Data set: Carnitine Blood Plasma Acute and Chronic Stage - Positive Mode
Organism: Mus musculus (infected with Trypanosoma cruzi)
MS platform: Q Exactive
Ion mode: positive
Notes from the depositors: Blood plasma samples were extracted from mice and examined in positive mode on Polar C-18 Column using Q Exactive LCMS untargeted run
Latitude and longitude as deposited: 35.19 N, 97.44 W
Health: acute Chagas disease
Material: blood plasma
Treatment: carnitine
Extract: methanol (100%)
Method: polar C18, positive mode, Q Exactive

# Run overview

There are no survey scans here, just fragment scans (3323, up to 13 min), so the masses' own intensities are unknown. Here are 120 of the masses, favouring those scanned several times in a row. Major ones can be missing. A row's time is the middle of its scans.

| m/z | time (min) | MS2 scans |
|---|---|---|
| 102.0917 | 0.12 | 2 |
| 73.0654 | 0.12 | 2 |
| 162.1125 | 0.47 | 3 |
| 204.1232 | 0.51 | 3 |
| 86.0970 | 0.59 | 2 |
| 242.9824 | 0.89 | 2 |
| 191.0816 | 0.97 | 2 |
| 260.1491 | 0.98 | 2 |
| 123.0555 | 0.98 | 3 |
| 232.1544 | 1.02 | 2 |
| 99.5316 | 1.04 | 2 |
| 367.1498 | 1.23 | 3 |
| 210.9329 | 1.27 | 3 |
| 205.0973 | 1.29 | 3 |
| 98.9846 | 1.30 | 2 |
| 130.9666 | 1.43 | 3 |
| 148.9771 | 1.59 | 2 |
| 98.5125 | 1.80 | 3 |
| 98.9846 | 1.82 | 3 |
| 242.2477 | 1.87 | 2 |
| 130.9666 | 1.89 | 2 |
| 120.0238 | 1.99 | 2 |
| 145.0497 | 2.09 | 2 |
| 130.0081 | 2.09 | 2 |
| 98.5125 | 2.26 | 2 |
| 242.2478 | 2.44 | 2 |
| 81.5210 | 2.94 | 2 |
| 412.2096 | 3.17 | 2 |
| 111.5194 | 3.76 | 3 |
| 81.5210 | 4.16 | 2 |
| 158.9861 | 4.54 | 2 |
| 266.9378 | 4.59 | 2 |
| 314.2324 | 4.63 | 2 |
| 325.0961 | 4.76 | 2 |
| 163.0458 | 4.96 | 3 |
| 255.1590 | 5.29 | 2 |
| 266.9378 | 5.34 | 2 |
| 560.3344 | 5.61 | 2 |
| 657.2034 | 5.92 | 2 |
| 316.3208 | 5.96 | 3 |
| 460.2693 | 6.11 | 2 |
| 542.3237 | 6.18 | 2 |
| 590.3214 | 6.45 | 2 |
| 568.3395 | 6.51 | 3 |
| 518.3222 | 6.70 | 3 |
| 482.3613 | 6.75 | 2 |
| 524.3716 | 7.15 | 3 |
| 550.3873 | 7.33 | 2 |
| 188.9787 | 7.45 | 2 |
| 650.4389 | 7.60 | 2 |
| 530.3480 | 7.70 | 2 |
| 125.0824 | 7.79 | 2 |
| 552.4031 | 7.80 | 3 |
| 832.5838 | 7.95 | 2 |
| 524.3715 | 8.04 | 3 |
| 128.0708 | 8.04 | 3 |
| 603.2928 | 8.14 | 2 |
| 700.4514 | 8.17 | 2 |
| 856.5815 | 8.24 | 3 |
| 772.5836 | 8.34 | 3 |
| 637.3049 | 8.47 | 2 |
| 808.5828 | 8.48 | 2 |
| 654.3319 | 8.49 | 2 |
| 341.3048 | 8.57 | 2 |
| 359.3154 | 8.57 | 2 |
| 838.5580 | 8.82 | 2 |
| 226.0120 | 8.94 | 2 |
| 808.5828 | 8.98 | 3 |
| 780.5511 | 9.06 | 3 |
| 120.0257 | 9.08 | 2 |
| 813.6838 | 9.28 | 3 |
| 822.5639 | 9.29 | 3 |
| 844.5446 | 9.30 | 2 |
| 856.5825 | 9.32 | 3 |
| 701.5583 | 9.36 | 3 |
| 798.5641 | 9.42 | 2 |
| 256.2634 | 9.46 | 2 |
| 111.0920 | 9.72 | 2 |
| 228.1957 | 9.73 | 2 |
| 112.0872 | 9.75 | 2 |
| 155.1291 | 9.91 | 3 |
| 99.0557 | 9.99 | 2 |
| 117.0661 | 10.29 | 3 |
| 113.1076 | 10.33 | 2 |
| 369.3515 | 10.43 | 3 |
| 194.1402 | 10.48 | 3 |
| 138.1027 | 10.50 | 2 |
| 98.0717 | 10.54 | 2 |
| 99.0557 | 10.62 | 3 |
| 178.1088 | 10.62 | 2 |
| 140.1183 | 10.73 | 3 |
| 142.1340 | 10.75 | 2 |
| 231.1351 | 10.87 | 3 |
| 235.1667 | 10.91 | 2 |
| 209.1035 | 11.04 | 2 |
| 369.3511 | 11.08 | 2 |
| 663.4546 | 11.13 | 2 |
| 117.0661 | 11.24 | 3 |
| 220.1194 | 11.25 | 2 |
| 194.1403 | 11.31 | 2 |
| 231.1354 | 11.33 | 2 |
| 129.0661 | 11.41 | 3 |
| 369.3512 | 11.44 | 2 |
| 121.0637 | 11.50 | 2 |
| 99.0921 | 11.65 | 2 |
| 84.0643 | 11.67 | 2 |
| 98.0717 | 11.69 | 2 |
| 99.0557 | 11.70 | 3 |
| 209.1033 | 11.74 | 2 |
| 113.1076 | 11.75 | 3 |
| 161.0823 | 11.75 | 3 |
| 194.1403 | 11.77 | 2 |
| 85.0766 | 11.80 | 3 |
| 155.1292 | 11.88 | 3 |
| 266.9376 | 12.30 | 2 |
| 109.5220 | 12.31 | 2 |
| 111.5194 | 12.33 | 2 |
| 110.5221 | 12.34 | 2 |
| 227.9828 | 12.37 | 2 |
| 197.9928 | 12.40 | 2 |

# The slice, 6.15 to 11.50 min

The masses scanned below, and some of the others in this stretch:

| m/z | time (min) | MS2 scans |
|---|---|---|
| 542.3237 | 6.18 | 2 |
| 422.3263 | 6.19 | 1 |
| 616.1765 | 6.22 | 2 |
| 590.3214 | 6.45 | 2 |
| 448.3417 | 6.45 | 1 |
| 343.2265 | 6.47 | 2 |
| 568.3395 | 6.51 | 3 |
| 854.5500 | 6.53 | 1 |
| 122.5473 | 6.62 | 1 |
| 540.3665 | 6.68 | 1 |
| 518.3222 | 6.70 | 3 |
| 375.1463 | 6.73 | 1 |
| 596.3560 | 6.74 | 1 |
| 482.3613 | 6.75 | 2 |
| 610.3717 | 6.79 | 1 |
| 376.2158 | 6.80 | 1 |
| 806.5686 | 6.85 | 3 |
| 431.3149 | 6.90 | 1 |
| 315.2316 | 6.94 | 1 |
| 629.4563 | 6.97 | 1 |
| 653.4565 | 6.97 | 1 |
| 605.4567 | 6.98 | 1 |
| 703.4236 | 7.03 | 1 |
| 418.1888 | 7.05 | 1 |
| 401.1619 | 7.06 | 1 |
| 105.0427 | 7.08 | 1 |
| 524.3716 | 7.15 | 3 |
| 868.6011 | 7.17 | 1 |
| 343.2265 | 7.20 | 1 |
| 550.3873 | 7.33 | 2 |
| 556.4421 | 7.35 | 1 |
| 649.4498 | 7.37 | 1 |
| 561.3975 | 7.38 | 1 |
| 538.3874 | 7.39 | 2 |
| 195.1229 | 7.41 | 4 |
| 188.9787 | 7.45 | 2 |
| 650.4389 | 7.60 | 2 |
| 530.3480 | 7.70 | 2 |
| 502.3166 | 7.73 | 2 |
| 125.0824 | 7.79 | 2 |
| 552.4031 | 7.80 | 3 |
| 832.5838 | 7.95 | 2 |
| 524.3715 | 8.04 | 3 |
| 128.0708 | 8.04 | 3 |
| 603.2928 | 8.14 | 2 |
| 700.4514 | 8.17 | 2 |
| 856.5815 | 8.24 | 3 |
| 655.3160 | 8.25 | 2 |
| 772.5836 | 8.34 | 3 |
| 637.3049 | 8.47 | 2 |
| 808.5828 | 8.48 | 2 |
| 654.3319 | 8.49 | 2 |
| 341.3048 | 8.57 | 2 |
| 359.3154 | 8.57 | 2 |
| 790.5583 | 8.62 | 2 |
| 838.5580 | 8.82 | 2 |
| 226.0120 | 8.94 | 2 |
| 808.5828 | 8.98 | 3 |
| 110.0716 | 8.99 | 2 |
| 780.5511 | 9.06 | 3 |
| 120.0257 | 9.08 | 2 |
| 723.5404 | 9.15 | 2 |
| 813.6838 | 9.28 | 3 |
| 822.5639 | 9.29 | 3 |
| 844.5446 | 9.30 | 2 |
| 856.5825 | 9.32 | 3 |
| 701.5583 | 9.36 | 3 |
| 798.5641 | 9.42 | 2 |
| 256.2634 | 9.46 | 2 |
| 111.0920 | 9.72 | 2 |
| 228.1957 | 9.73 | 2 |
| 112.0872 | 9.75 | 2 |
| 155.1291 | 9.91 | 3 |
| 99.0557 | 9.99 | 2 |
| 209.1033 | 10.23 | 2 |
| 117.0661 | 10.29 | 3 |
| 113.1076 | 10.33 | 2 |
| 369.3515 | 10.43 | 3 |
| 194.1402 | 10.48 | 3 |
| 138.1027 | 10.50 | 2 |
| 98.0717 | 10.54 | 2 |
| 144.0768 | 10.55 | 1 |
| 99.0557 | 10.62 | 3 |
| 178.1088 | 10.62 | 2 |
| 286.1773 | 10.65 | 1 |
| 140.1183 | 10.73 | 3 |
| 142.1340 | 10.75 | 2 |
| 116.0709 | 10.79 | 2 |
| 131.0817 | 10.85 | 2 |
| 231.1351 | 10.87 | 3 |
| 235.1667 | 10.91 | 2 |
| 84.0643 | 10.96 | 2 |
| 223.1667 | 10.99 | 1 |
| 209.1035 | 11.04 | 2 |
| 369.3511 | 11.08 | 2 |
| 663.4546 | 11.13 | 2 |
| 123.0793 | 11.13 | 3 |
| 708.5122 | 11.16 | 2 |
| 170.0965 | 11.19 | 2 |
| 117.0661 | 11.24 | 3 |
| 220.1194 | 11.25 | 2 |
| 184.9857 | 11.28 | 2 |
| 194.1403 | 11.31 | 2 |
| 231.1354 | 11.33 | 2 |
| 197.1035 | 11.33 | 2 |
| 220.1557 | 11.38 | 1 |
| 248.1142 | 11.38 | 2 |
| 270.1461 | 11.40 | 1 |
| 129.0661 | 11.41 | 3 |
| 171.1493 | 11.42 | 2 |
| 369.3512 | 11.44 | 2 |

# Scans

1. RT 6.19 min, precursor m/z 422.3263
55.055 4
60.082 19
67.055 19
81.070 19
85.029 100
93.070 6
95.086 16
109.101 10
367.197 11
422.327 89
acylcarnitine; CAR 18:3; C25H43NO4; [M+H]+.
Fragment ions: 55.055: C4H7+ | 60.082: C3H10N+ | 67.055: C5H7+ | 81.070: C6H9+ | 85.029: C4H5O2+ | 93.070: C7H9+ | 95.086: C7H11+ | 109.101: C8H13+ | 422.327: precursor

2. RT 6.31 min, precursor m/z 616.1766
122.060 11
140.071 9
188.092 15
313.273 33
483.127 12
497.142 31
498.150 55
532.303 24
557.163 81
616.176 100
No confident match or formula.

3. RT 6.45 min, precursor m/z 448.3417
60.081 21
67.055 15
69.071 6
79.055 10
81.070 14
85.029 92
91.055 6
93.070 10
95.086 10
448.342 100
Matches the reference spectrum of CAR 20:4: C27H45NO4, ion [M+H]+. The chain is known only by its carbons and double bonds. Class: acylcarnitine.
Fragment ions: 60.081: C3H10N+ | 67.055: C5H7+ | 69.071: C5H9+ | 79.055: C6H7+ | 81.070: C6H9+ | 85.029: C4H5O2+ | 91.055: C7H7+ | 93.070: C7H9+ | 95.086: C7H11+ | 448.342: precursor

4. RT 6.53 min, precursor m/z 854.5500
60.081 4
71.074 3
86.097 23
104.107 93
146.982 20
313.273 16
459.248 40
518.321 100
Fragments with one fitting formula: 104.107 C5H14NO+, 86.097 C5H12N+.

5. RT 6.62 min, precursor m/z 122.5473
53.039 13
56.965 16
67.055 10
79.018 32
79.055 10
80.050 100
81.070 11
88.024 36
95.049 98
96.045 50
No confident match or formula.

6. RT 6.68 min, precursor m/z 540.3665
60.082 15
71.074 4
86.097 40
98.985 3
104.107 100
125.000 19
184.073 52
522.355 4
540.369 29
Likely formula C26H54NO8P ([M+H]+, ion C26H55NO8P+). Class: Glycerophospholipids.
Fragment ions: 60.082: C3H10N+ | 86.097: C5H12N+ | 104.107: C5H14NO+ | 125.000: C2H6O4P+ | 184.073: C5H15NO4P+ | 540.369: precursor

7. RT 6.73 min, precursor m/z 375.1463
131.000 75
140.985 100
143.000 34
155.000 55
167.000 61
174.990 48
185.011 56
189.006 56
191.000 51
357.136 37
Unknown.

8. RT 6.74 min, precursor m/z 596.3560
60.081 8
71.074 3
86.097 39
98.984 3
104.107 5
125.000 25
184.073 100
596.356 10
Probably PC 20:1;O2, C28H54NO10P, as [M+H]+.
Fragment ions: 60.081: C3H10N+ | 86.097: C5H12N+ | 104.107: C5H14NO+ | 125.000: C2H6O4P+ | 184.073: C5H15NO4P+ | 596.356: precursor

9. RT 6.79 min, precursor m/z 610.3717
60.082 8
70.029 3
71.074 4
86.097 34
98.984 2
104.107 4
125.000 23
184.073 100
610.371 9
Tentatively the lipid PC 21:1;O2 (C29H56NO10P, [M+H]+).
Fragment ions: 60.082: C3H10N+ | 86.097: C5H12N+ | 104.107: C5H14NO+ | 125.000: C2H6O4P+ | 184.073: C5H15NO4P+ | 610.371: precursor

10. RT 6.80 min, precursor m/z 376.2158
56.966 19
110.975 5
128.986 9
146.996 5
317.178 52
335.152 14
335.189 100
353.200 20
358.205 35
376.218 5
Tentative formulas, best first: C18H34NO5S+ 0.46.

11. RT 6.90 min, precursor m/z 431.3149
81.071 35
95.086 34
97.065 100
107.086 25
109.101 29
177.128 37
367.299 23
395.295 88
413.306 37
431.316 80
Precursor loses H2O to 413.306, 2 H2O to 395.295, CH2O2 + H2O to 367.299. Fragments with one fitting formula: 109.101 C8H13+, 107.086 C8H11+, 97.065 C6H9O+, 95.086 C7H11+, 81.071 C6H9+.

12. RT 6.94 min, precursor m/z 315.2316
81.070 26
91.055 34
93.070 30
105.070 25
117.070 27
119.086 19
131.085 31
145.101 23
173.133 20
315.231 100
Fragments with one fitting formula: 173.133 C13H17+, 145.101 C11H13+, 131.085 C10H11+, 119.086 C9H11+, 117.070 C9H9+, 105.070 C8H9+, 93.070 C7H9+, 91.055 C7H7+, 81.070 C6H9+.

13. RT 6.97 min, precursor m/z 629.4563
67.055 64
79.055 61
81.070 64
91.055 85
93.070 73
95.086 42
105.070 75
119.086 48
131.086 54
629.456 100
Tentative formulas, best first: C42H61O4+ 0.74. If right, neutral C42H60O4, [M+H]+. Assuming C42H61O4+: assigned ions: 131.086 C10H11+, 119.086 C9H11+, 105.070 C8H9+, 95.086 C7H11+, 93.070 C7H9+, 91.055 C7H7+, 81.070 C6H9+, 79.055 C6H7+, 67.055 C5H7+.

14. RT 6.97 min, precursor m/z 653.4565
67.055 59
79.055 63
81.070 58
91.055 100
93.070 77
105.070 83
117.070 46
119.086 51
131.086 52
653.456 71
Tentative formulas, best first: C44H61O4+ 0.58. If right, neutral C44H60O4, [M+H]+. Assuming C44H61O4+: fragment formulas: 131.086 C10H11+, 119.086 C9H11+, 117.070 C9H9+, 105.070 C8H9+, 93.070 C7H9+, 91.055 C7H7+, 81.070 C6H9+, 79.055 C6H7+, 67.055 C5H7+.

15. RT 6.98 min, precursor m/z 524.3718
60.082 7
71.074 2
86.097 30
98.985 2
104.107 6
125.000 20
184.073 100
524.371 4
lysophosphatidylcholine; LPC 18:0; C26H54NO7P; [M+H]+. Branching and the place of the chain on the backbone are not determined.
Fragment ions: 60.082: C3H10N+ | 86.097: C5H12N+ | 104.107: C5H14NO+ | 125.000: C2H6O4P+ | 184.073: C5H15NO4P+ | 524.371: precursor

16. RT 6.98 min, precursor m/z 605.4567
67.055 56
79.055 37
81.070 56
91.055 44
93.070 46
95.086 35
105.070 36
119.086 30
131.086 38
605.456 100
Best ion formula, uncertain: C40H61O4+.
Fragment ions: 67.055: C5H7+ | 79.055: C6H7+ | 81.070: C6H9+ | 91.055: C7H7+ | 93.070: C7H9+ | 95.086: C7H11+ | 105.070: C8H9+ | 119.086: C9H11+ | 131.086: C10H11+ | 605.456: precursor

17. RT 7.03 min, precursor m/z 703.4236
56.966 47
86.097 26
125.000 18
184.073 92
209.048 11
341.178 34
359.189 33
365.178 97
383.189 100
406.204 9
Fragments with one fitting formula: 86.097 C5H12N+.

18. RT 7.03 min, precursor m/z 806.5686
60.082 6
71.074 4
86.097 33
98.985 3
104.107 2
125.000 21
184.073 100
phosphatidylcholine; PC 38:6; C46H80NO8P; [M+H]+. Only the total of carbons and double bonds is known.
Fragment ions: 60.082: C3H10N+ | 86.097: C5H12N+ | 125.000: C2H6O4P+ | 184.073: C5H15NO4P+

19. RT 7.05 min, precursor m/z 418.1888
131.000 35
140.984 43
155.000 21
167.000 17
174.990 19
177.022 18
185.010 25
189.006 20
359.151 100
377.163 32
Likely metal adduct ion.

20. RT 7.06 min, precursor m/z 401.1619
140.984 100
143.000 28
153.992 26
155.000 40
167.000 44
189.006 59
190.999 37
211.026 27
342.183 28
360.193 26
Unknown.

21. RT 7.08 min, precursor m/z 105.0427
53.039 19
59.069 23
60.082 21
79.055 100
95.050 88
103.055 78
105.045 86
Fragments with one fitting formula: 53.039 C4H5+.

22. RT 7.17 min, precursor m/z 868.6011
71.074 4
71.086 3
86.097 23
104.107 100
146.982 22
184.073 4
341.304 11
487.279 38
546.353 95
Fragments with one fitting formula: 104.107 C5H14NO+, 86.097 C5H12N+.

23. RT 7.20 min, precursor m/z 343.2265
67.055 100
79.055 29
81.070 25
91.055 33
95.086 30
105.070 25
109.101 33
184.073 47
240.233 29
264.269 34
Fragments with one fitting formula: 109.101 C8H13+, 105.070 C8H9+, 95.086 C7H11+, 91.055 C7H7+, 81.070 C6H9+, 79.055 C6H7+, 67.055 C5H7+.

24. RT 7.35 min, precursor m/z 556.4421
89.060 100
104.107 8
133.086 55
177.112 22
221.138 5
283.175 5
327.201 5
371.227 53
Likely Octaethylene glycol monododecyl ether, CCCCCCCCCCCCOCCOCCOCCOCCOCCOCCOCCOCCO or a close isomer (C28H58O9, [M+NH4]+). Class: Organooxygen compounds.
Fragment ions: 89.060: C4H9O2+ | 133.086: C6H13O3+ | 177.112: C8H17O4+ | 221.138: C10H21O5+ | 283.175: C12H27O7+ | 327.201: C14H31O8+ | 371.227: C16H35O9+

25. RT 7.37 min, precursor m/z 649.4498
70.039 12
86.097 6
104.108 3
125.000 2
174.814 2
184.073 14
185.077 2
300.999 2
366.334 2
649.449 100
Fragments with one fitting formula: 104.108 C5H14NO+, 86.097 C5H12N+, 70.039 C2H4N3+.

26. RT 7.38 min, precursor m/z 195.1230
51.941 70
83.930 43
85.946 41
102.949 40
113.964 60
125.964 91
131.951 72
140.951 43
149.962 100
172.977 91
Likely inorganic or metal-containing ion.

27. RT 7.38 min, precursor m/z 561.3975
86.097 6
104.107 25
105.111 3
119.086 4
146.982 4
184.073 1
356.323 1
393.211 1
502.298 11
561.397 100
Appears at about the same time as scan 24, and the two masses fit one molecule, C28H58O9, as [M+NH4]+ there and [M+Na]+ here. Without that clue: Fragments with one fitting formula: 119.086 C9H11+, 104.107 C5H14NO+, 86.097 C5H12N+.

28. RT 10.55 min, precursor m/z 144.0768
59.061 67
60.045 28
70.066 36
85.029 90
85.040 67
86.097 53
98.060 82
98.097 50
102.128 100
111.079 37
Best ion formula, uncertain: C5H10N3O2+.
Fragment ions: 59.061: C2H7N2+ (C3H3NO2 lost) | 60.045: C2H6NO+ (C3H4N2O lost) | 70.066: C4H8N+ (CH2N2O2 lost) | 85.029: C4H5O2+ (CH5N3 lost) | 85.040: C3H5N2O+ (C2H5NO lost)

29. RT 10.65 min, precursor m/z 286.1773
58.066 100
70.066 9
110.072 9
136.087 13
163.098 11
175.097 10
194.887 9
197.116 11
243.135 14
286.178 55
Tentative formulas, best first: C14H20N7+ 0.10. Fragments with one fitting formula: 163.098 C8H11N4+, 136.087 C7H10N3+, 70.066 C4H8N+, 58.066 C3H8N+.

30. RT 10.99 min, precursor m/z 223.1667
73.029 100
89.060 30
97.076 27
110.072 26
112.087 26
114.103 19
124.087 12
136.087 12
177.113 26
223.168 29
Composition C10H19N6+; not identified further. Another ion of the same compound would help confirm this.
Fragment ions: 97.076: C5H9N2+ | 110.072: C5H8N3+ | 112.087: C5H10N3+ | 114.103: C5H12N3+ | 124.087: C6H10N3+ (C4H9N3 lost) | 136.087: C7H10N3+ (C3H9N3 lost) | 223.168: precursor

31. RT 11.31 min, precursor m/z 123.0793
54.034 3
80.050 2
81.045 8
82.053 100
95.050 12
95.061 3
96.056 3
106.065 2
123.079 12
Fragments with one fitting formula: 95.050 C6H7O+, 81.045 C4H5N2+.

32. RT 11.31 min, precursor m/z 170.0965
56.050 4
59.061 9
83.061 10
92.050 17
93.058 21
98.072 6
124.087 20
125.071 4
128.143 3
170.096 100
Composition C12H12N+; not identified further.

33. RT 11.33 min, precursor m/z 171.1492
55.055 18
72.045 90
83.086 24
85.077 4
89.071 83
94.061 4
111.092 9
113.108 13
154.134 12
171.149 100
Likely formula C9H18N2O ([M+H]+, ion C9H19N2O+).
Fragment ions: 55.055: C4H7+ | 72.045: C3H6NO+ (C6H13N lost) | 83.086: C6H11+ (C3H8N2O lost) | 85.077: C4H9N2+ (C5H10O lost) | 89.071: C3H9N2O+ (C6H10 lost) | 111.092: C6H11N2+ (C3H8O lost) | 113.108: C6H13N2+ (C3H6O lost) | 171.149: precursor
Candidates for C9H18N2O [M+H]+, with the chance of each: 3-Cyclohexyl-1,1-dimethylurea, CN(C)C(=O)NC1CCCCC1: 0.27 | not listed: 0.73

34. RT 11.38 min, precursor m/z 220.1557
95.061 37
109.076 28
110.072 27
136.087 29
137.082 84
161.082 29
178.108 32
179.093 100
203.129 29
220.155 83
Best ion formula, uncertain: C11H18N5+.
Fragment ions: 95.061: C5H7N2+ | 109.076: C6H9N2+ | 110.072: C5H8N3+ | 136.087: C7H10N3+ (C4H8N2 lost) | 137.082: C6H9N4+ (C5H9N lost) | 161.082: C8H9N4+ (C3H9N lost) | 220.155: precursor

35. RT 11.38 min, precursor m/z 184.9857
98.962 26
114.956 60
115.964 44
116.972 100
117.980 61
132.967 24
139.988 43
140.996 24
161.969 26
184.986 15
Likely inorganic or metal-containing ion.

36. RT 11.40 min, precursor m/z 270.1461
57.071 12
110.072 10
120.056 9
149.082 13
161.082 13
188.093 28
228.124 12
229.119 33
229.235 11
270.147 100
Best ion formula, uncertain: C13H16N7+. A better scan would help confirm this.
Fragment ions: 57.071: C4H9+ | 110.072: C5H8N3+ | 120.056: C6H6N3+ | 149.082: C7H9N4+ | 161.082: C8H9N4+ | 188.093: C9H10N5+ (C4H6N2 lost) | 229.119: C11H13N6+ (C2H3N lost) | 270.147: precursor

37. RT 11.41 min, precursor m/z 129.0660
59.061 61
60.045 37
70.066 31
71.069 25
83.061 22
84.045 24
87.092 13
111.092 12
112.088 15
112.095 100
Composition C5H9N2O2+; not identified further.
Fragment ions: 59.061: C2H7N2+ (C3H2O2 lost) | 60.045: C2H6NO+ (C3H3NO lost) | 70.066: C4H8N+ (CHNO2 lost) | 83.061: C4H7N2+ (CH2O2 lost) | 84.045: C4H6NO+ (CH3NO lost)

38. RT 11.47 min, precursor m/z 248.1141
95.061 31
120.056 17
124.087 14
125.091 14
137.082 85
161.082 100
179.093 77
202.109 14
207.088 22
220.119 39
Best ion formula, uncertain: C11H14N5O2+.
Fragment ions: 95.061: C5H7N2+ | 120.056: C6H6N3+ | 124.087: C6H10N3+ | 137.082: C6H9N4+ | 161.082: C8H9N4+ (C3H5NO2 lost) | 179.093: C8H11N4O+ (C3H3NO lost) | 202.109: C10H12N5+ (CH2O2 lost) | 207.088: C9H11N4O2+ (C2H3N lost) | 220.119: C10H14N5O+ (CO lost)

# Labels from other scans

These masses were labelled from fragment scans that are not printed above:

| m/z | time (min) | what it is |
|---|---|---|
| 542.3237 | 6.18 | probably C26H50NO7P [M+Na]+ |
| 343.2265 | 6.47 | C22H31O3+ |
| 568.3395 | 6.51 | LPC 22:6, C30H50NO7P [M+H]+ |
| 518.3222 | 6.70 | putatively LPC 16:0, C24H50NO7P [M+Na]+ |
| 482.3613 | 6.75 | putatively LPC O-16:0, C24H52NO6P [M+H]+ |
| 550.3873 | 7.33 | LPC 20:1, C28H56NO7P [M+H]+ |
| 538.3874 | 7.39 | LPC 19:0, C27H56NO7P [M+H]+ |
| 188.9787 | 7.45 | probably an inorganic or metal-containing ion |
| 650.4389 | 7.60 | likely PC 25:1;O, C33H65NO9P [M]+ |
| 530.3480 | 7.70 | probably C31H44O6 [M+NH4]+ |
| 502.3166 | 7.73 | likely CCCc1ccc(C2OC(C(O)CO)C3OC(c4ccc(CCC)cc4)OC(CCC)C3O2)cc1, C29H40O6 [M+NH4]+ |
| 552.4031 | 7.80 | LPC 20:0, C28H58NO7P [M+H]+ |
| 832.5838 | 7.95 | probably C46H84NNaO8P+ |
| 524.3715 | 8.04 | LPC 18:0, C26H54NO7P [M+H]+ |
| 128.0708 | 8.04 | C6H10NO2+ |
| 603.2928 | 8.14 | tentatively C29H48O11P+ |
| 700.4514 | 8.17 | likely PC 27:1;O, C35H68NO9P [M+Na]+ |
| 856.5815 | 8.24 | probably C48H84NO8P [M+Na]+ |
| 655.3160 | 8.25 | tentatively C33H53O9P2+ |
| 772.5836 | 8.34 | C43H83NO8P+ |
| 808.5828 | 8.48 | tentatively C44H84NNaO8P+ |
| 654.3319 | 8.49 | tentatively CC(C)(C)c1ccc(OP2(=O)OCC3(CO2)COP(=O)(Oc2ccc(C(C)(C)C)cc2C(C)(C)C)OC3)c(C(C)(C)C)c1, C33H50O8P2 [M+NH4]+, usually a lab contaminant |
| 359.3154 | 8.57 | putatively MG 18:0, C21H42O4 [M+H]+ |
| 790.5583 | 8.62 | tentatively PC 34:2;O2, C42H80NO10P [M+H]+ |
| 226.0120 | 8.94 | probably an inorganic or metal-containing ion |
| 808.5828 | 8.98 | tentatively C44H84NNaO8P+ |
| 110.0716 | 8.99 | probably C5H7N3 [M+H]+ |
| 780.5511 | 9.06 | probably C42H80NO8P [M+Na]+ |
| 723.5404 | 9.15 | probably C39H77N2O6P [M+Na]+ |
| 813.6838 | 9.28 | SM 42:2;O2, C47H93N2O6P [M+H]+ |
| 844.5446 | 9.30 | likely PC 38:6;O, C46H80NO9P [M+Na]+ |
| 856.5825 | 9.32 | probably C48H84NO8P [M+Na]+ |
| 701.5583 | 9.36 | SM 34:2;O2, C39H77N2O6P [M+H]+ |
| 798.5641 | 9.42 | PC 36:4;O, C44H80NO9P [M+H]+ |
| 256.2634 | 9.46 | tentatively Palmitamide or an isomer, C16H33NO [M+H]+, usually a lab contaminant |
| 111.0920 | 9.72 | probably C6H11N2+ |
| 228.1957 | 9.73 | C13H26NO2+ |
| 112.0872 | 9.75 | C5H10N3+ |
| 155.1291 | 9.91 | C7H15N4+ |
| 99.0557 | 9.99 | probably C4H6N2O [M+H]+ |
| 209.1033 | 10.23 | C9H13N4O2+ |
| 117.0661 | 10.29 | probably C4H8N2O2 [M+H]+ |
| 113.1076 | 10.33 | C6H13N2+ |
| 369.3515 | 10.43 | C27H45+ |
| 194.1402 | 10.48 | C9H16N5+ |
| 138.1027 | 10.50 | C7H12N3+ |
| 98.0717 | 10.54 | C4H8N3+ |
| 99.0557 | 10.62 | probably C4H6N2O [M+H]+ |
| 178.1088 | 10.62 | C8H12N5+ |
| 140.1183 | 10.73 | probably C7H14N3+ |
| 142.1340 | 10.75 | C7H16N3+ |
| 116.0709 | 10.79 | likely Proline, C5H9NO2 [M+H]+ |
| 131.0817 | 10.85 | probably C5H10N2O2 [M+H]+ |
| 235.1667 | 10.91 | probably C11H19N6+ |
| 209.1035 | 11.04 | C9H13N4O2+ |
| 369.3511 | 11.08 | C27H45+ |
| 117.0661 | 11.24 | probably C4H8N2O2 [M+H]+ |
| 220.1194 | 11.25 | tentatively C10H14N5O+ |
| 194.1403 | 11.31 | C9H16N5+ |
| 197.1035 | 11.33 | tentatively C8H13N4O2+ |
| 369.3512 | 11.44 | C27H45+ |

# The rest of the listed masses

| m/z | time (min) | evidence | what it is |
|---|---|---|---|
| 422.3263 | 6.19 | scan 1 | CAR 18:3, C25H43NO4 [M+H]+ |
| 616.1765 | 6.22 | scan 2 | unassigned |
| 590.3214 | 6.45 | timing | probably [M+Na]+ of the molecule that gives 568.3395 (LPC 22:6) |
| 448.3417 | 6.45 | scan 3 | putatively CAR 20:4, C27H45NO4 [M+H]+ |
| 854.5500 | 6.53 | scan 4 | unassigned |
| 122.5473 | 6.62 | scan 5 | unassigned |
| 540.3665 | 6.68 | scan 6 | probably C26H54NO8P [M+H]+ |
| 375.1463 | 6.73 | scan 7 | unassigned |
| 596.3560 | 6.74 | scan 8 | likely PC 20:1;O2, C28H54NO10P [M+H]+ |
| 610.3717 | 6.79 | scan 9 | tentatively PC 21:1;O2, C29H56NO10P [M+H]+ |
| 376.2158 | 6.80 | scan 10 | unassigned |
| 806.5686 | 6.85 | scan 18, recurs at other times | PC 38:6, C46H80NO8P [M+H]+ (perhaps background, or a peak's tail) |
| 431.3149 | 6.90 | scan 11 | unassigned |
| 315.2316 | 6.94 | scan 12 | unassigned |
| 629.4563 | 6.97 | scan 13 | unassigned |
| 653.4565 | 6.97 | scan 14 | unassigned |
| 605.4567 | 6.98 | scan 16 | tentatively C40H61O4+ |
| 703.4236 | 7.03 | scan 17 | unassigned |
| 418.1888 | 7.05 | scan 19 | probably a metal adduct ion |
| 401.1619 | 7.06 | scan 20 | unassigned |
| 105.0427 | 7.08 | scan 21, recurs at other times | unassigned (perhaps background, or a peak's tail) |
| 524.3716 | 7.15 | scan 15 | LPC 18:0, C26H54NO7P [M+H]+ |
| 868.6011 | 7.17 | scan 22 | unassigned |
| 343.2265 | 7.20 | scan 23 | unassigned |
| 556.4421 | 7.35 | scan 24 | likely Octaethylene glycol monododecyl ether or an isomer, C28H58O9 [M+NH4]+, usually a lab contaminant |
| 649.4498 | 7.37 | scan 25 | unassigned |
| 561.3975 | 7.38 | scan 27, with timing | probably [M+Na]+ of the molecule that gives 556.4421 (likely Octaethylene glycol monododecyl ether or an isomer), usually a lab contaminant |
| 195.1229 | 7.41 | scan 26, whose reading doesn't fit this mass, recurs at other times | unassigned (perhaps background, or a peak's tail) |
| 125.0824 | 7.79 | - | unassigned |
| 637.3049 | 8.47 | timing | probably [M+H]+ of the molecule that gives 654.3319 (C33H50O8P2), usually a lab contaminant |
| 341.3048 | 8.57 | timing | probably [M+H-H2O]+ of the molecule that gives 359.3154 (putatively MG 18:0) |
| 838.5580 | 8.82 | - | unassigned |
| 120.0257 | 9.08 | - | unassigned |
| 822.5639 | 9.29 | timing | probably [M+H]+ of the molecule that gives 844.5446 (likely PC 38:6;O) |
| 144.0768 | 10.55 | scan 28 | tentatively C5H10N3O2+ |
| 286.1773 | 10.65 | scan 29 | unassigned |
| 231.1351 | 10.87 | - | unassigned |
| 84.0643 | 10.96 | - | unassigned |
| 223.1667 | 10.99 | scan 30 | probably C10H19N6+ |
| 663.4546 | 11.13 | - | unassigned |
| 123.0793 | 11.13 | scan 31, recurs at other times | unassigned (perhaps background, or a peak's tail) |
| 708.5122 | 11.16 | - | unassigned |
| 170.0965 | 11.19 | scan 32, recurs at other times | probably C12H12N+ (perhaps background, or a peak's tail) |
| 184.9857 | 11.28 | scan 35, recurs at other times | probably an inorganic or metal-containing ion (perhaps background, or a peak's tail) |
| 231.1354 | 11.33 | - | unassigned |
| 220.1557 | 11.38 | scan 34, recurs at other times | tentatively C11H18N5+ (perhaps background, or a peak's tail) |
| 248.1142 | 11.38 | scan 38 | tentatively C11H14N5O2+ |
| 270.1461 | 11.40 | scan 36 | tentatively C13H16N7+ |
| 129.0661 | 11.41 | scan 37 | C5H9N2O2+ |
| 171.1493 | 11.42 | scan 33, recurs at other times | probably C9H18N2O [M+H]+ (perhaps background, or a peak's tail) |

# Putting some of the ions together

- At 6.51 min, 2 masses probably come from one molecule, LPC 22:6 (C30H50NO7P): 568.3395 [M+H]+ and 590.3214 [M+Na]+.
- At 7.35 min, 2 masses probably come from one molecule, likely Octaethylene glycol monododecyl ether or an isomer (C28H58O9), usually a lab contaminant: 556.4421 [M+NH4]+ and 561.3975 [M+Na]+.
- At 8.49 min, 2 masses probably come from one molecule, tentatively CC(C)(C)c1ccc(OP2(=O)OCC3(CO2)COP(=O)(Oc2ccc(C(C)(C)C)cc2C(C)(C)C)OC3)c(C(C)(C)C)c1 (C33H50O8P2), usually a lab contaminant: 654.3319 [M+NH4]+ and 637.3049 [M+H]+.
- At 8.57 min, 2 masses probably come from one molecule, putatively MG 18:0 (C21H42O4): 359.3154 [M+H]+ and 341.3048 [M+H-H2O]+.
- At 9.30 min, 2 masses probably come from one molecule, likely PC 38:6;O (C46H80NO9P): 844.5446 [M+Na]+ and 822.5639 [M+H]+.